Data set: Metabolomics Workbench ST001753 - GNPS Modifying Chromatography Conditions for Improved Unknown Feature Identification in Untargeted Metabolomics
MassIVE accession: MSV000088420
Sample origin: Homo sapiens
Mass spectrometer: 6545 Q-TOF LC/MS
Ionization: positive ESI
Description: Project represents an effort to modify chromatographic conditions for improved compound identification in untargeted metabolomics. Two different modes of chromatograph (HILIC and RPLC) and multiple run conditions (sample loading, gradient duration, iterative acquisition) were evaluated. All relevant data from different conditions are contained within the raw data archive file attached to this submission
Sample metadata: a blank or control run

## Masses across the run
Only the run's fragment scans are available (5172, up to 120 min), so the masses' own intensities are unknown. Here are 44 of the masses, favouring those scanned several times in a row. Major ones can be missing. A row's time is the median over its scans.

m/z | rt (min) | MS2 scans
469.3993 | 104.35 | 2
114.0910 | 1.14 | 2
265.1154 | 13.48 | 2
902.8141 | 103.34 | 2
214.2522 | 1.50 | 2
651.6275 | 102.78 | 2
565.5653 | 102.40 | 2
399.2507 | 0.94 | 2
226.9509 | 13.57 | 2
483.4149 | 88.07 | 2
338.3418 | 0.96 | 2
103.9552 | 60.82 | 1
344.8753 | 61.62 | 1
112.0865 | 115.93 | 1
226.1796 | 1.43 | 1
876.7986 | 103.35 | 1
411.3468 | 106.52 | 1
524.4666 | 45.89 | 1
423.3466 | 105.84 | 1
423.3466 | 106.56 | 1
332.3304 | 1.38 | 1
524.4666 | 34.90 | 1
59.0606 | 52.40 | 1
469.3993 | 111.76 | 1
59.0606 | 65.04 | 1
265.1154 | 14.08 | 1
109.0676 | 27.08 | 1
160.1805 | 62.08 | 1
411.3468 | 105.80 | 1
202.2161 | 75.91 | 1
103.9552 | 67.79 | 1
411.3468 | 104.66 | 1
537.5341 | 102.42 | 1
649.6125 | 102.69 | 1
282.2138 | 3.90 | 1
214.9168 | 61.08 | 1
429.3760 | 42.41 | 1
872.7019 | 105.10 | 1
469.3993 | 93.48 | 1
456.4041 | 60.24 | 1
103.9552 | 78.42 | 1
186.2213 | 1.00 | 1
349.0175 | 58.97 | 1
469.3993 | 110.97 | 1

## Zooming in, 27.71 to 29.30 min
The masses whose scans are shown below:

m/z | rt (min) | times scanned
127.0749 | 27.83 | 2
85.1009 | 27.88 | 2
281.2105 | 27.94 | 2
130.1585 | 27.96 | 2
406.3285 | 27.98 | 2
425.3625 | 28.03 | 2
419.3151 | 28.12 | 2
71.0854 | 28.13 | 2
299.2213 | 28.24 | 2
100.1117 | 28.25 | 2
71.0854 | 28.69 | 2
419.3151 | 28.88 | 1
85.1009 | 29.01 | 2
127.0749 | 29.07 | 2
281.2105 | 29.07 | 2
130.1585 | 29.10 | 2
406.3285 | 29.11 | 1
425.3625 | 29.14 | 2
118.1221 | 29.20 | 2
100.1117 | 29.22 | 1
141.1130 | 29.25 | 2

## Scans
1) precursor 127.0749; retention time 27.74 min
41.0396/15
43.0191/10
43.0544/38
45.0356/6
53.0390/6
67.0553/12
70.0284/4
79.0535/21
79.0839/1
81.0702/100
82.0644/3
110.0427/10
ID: The ion is C7H11O2+.
Peaks: 81.0702 C6H9+ loss of CH2O2 | 79.0535 C6H7+ loss of CH4O2 | 67.0553 C5H7+ loss of C2H4O2 | 53.0390 C4H5+ loss of C3H6O2 | 43.0544 C3H7+ loss of C4H4O2 | 41.0396 C3H5+ loss of C4H6O2

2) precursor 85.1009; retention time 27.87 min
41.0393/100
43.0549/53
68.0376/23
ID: The ion is C6H13+.
Peaks: 43.0549 C3H7+ loss of C3H6 | 41.0393 C3H5+ loss of C3H8

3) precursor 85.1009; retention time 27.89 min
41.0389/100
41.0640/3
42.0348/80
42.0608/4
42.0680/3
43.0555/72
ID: The ion is C6H13+. A better scan would help confirm this.

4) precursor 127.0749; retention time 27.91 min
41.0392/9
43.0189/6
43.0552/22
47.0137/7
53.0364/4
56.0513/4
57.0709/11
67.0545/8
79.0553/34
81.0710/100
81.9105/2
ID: The ion is C7H11O2+.
Peaks: 81.0710 C6H9+ loss of CH2O2 | 79.0553 C6H7+ loss of CH4O2 | 67.0545 C5H7+ loss of C2H4O2 | 57.0709 C4H9+ loss of C3H2O2 | 47.0137 CH3O2+ loss of C6H8 | 43.0552 C3H7+ loss of C4H4O2 | 43.0189 C2H3O+ loss of C5H8O | 41.0392 C3H5+ loss of C4H6O2

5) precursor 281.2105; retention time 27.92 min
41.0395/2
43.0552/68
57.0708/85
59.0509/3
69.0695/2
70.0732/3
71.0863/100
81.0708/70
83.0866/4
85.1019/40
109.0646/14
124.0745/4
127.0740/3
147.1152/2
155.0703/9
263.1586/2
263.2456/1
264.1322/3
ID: The ion is C17H29O3+.
Peaks: 155.0703 C8H11O3+ | 109.0646 C7H9O+ | 85.1019 C6H13+ | 83.0866 C6H11+ | 81.0708 C6H9+ | 71.0863 C5H11+ | 57.0708 C4H9+ | 43.0552 C3H7+

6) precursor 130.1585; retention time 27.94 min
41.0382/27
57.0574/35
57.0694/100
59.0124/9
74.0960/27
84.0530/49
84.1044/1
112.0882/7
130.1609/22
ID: The ion is C8H20N+. A better scan would help confirm this.
Peaks: 74.0960 C4H12N+ loss of C4H8 | 57.0694 C4H9+ loss of C4H11N | 41.0382 C3H5+

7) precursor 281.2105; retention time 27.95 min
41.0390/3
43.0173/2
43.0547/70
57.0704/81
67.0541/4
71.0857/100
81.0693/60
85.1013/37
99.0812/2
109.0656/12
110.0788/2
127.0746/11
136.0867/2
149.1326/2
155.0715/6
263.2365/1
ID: The ion is C17H29O3+.
Peaks: 155.0715 C8H11O3+ | 127.0746 C7H11O2+ | 109.0656 C7H9O+ | 85.1013 C6H13+ | 81.0693 C6H9+ | 71.0857 C5H11+ | 67.0541 C5H7+ | 57.0704 C4H9+ | 43.0547 C3H7+

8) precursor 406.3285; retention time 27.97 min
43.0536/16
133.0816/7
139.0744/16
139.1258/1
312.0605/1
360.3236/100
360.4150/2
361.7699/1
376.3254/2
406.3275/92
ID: Losses from the precursor: CH2O2 to 360.3236. Small ions: 43.0536 C3H7+. No formula scored well. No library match.

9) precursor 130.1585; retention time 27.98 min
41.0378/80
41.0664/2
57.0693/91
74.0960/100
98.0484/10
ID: The ion is C8H20N+. Likely class: Organonitrogen compounds.
Peaks: 74.0960 C4H12N+ loss of C4H8 | 57.0693 C4H9+ loss of C4H11N | 41.0378 C3H5+

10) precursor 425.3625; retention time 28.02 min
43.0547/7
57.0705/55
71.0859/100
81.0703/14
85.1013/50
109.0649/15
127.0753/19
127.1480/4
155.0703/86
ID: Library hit: DINCH; C26H48O4; [M+H]+; O(CCCCCCC(C)C)C(=O)C1CCCCC1C(=O)OCCCCCCC(C)C.
Peaks: 155.0703 C8H11O3+ | 127.1480 C9H19+ from *CCCCCCC(C)C | 127.0753 C7H11O2+ | 109.0649 C7H9O+ | 85.1013 C6H13+ from *CCCC(C)C | 81.0703 C6H9+ | 71.0859 C5H11+ from *CCC(C)C | 57.0705 C4H9+ from *CC(C)C

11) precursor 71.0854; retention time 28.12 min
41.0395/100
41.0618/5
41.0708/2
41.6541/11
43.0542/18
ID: The ion is C5H11+.
Peaks: 43.0542 C3H7+ loss of C2H4 | 41.0395 C3H5+ loss of C2H6

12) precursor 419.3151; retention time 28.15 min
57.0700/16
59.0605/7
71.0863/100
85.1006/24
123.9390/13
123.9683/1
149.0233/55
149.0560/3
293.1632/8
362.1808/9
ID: Candidate ion formulas, none certain: C26H43O4+ 0.74. Top candidate: [M+H]+ of C26H42O4. If C26H43O4+: assigned product ions: 149.0233 C8H5O3+, 85.1006 C6H13+, 71.0863 C5H11+, 57.0700 C4H9+. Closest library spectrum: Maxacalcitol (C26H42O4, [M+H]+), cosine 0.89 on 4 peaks; too weak to name it.

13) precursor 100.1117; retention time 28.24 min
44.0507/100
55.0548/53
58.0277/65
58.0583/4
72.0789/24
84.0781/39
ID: The ion is C6H14N+. A better scan would help confirm this.

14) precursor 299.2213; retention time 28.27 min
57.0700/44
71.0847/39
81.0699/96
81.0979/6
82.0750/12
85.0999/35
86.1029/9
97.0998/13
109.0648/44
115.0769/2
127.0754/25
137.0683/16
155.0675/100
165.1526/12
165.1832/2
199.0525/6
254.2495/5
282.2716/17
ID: Ion formula probably C17H31O4+. This spectrum alone may not be enough to confirm it.
Peaks: 127.0754 C7H11O2+ | 109.0648 C7H9O+ | 81.0699 C6H9+ | 71.0847 C5H11+ | 57.0700 C4H9+

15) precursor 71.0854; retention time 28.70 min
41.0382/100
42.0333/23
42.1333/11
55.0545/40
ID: The ion is C5H11+.
Peaks: 55.0545 C4H7+ loss of CH4 | 41.0382 C3H5+ loss of C2H6

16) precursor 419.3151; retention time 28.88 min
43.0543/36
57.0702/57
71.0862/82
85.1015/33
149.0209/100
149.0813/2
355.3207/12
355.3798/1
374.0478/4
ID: [M+H]+ of Bis(3,5,5-trimethylhexyl) phthalate (C26H42O4); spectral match. CC(C)(C)CC(C)CCOC(=O)c1ccccc1C(=O)OCCC(C)CC(C)(C)C A positional isomer or stereoisomer could give the same spectrum.
Peaks: 85.1015 C6H13+ | 71.0862 C5H11+ | 57.0702 C4H9+ | 43.0543 C3H7+

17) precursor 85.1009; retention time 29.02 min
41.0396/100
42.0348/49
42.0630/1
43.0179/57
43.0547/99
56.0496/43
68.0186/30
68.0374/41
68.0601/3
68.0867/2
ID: The ion is C6H13+. Much of the strong signal is not assigned to this ion.

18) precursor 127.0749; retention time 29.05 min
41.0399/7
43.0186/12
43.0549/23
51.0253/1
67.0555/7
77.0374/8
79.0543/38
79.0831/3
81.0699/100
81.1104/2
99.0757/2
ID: C7H11O2+; most likely C7H10O2 as [M+H]+. No structure assigned.
Peaks: 81.0699 C6H9+ loss of CH2O2 | 79.0543 C6H7+ loss of CH4O2 | 43.0549 C3H7+ loss of C4H4O2 | 43.0186 C2H3O+ loss of C5H8O

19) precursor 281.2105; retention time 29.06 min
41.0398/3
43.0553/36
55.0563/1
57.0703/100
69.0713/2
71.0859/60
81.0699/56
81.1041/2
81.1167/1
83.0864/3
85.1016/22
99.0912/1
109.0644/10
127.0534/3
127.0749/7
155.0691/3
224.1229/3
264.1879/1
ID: The ion is C17H29O3+.
Peaks: 127.0749 C7H11O2+ | 109.0644 C7H9O+ | 85.1016 C6H13+ | 81.0699 C6H9+ | 71.0859 C5H11+ | 57.0703 C4H9+ | 43.0553 C3H7+

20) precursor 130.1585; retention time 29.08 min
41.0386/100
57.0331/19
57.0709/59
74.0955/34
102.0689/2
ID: The ion is C8H20N+. Likely class: Organonitrogen compounds.
Peaks: 74.0955 C4H12N+ loss of C4H8 | 57.0709 C4H9+ loss of C4H11N | 41.0386 C3H5+

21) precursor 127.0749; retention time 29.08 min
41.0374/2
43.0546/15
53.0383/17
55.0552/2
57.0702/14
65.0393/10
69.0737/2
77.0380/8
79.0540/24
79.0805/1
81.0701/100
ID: The ion is C7H11O2+.
Peaks: 81.0701 C6H9+ loss of CH2O2 | 79.0540 C6H7+ loss of CH4O2 | 77.0380 C6H5+ | 65.0393 C5H5+ loss of C2H6O2 | 57.0702 C4H9+ loss of C3H2O2 | 53.0383 C4H5+ loss of C3H6O2 | 43.0546 C3H7+ loss of C4H4O2

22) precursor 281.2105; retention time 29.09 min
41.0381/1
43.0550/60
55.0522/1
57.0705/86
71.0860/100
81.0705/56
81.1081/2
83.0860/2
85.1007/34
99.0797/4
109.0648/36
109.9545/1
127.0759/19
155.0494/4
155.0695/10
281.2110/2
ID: The ion is C17H29O3+.
Peaks: 281.2110 C17H29O3+ (precursor) | 155.0695 C8H11O3+ | 127.0759 C7H11O2+ | 109.0648 C7H9O+ | 99.0797 C6H11O+ | 85.1007 C6H13+ | 81.0705 C6H9+ | 71.0860 C5H11+ | 57.0705 C4H9+ | 43.0550 C3H7+

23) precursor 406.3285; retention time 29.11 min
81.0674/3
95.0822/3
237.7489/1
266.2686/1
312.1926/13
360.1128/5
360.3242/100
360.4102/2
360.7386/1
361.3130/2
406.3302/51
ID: Losses from the precursor: CH2O2 to 360.3242. Candidate ion formulas, none certain: C25H44NO3+ 0.57. Top candidate: [M+H]+ of C25H43NO3. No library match.

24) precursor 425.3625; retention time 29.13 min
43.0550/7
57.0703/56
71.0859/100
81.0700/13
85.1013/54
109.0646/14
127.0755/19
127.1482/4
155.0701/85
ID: [M+H]+, C26H48O4, C1CCC(C(=O)OCCCCCCC(C)C)C(C(=O)OCCCCCCC(C)C)C1, DINCH [level 2].
Peaks: 155.0701 C8H11O3+ | 127.1482 C9H19+ from *CCCCCCC(C)C | 127.0755 C7H11O2+ | 109.0646 C7H9O+ | 85.1013 C6H13+ from *CCCC(C)C | 81.0700 C6H9+ | 71.0859 C5H11+ from *CCC(C)C | 57.0703 C4H9+ from *CC(C)C

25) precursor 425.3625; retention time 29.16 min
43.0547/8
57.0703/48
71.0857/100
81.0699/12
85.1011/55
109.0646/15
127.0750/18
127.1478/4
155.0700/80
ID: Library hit: DINCH; C26H48O4; [M+H]+; CC(C)CCCCCCOC(=O)C1CCCCC1C(=O)OCCCCCCC(C)C.
Peaks: 155.0700 C8H11O3+ | 127.1478 C9H19+ from *CCCCCCC(C)C | 127.0750 C7H11O2+ | 109.0646 C7H9O+ | 85.1011 C6H13+ from *CCCC(C)C | 81.0699 C6H9+ | 71.0857 C5H11+ from *CCC(C)C | 57.0703 C4H9+ from *CC(C)C

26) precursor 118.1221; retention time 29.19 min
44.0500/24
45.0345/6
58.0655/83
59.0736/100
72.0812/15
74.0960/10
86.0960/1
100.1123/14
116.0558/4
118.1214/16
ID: [M+H]+ of C6H15NO, probably N,N-Diethylethanolamine, CCN(CC)CCO. Likely class: Organonitrogen compounds.
Peaks: 118.1214 C6H16NO+ (precursor) | 100.1123 C6H14N+ loss of H2O | 74.0960 C4H12N+ loss of C2H4O | 72.0812 C4H10N+ loss of C2H6O | 58.0655 C3H8N+ loss of C3H8O | 45.0345 C2H5O+ loss of C4H11N | 44.0500 C2H6N+ loss of C4H10O
Possible structures for C6H15NO [M+H]+ (probability): N,N-Diethylethanolamine, CCN(CC)CCO, p=0.80 | none of these, p=0.20

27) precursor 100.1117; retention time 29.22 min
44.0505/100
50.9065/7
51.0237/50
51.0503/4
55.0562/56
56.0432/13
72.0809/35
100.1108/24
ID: C6H14N+; most likely C6H13N as [M+H]+. No structure assigned.
Peaks: 72.0809 C4H10N+ loss of C2H4 | 44.0505 C2H6N+ loss of C4H8

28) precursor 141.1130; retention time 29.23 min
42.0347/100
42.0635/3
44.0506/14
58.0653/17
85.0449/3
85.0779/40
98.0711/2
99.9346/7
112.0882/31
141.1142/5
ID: Level 2: Methenamine | C6H12N4 | [M+H]+ | C1N2CN3CN1CN(C2)C3. Class: Organoheterocyclic compounds > Triazinanes.
Peaks: 141.1142 C6H13N4+ (precursor) | 98.0711 C4H8N3+ loss of C2H5N | 58.0653 C3H8N+ loss of C3H5N3 | 44.0506 C2H6N+ loss of C4H7N3 | 42.0347 C2H4N+ loss of C4H9N3

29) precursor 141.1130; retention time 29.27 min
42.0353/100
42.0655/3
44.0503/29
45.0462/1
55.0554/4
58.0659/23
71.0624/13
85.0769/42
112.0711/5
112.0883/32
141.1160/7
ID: Ion formula probably C6H13N4+. This ion alone may not settle the call.

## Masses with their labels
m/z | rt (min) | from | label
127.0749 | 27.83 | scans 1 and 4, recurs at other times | C7H11O2+ (perhaps background, or a peak's tail)
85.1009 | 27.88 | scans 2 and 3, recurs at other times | C6H13+ (perhaps background, or a peak's tail)
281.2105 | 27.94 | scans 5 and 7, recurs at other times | C17H29O3+ (perhaps background, or a peak's tail)
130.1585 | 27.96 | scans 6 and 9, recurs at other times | probably C8H20N+ (perhaps background, or a peak's tail)
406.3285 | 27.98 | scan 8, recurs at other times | unknown (perhaps background, or a peak's tail)
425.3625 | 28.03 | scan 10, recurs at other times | putatively DINCH, C26H48O4 [M+H]+, usually a lab contaminant (perhaps background, or a peak's tail)
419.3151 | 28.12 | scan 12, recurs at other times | unknown (perhaps background, or a peak's tail)
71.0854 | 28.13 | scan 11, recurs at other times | C5H11+ (perhaps background, or a peak's tail)
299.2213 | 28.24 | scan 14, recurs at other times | tentatively C17H31O4+ (perhaps background, or a peak's tail)
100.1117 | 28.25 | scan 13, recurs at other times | probably C6H14N+ (perhaps background, or a peak's tail)
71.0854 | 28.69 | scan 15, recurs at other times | C5H11+ (perhaps background, or a peak's tail)
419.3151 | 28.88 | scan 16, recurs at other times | putatively Bis(3,5,5-trimethylhexyl) phthalate or an isomer, C26H42O4 [M+H]+, usually a lab contaminant (perhaps background, or a peak's tail)
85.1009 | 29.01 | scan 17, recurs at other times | probably C6H13+ (the spectrum may be mixed) (perhaps background, or a peak's tail)
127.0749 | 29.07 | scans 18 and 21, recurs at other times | probably C7H10O2 [M+H]+ (perhaps background, or a peak's tail)
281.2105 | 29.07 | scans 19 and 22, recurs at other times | C17H29O3+ (perhaps background, or a peak's tail)
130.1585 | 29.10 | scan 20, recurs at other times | C8H20N+ (perhaps background, or a peak's tail)
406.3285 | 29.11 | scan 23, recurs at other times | unknown (perhaps background, or a peak's tail)
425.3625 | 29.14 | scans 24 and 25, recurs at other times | putatively DINCH, C26H48O4 [M+H]+, usually a lab contaminant (perhaps background, or a peak's tail)
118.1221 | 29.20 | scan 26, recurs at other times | likely N,N-Diethylethanolamine, C6H15NO [M+H]+, usually a lab contaminant (perhaps background, or a peak's tail)
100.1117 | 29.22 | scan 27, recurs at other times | probably C6H13N [M+H]+ (perhaps background, or a peak's tail)
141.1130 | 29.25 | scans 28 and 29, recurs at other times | putatively Methenamine, C6H12N4 [M+H]+, usually a lab contaminant (perhaps background, or a peak's tail)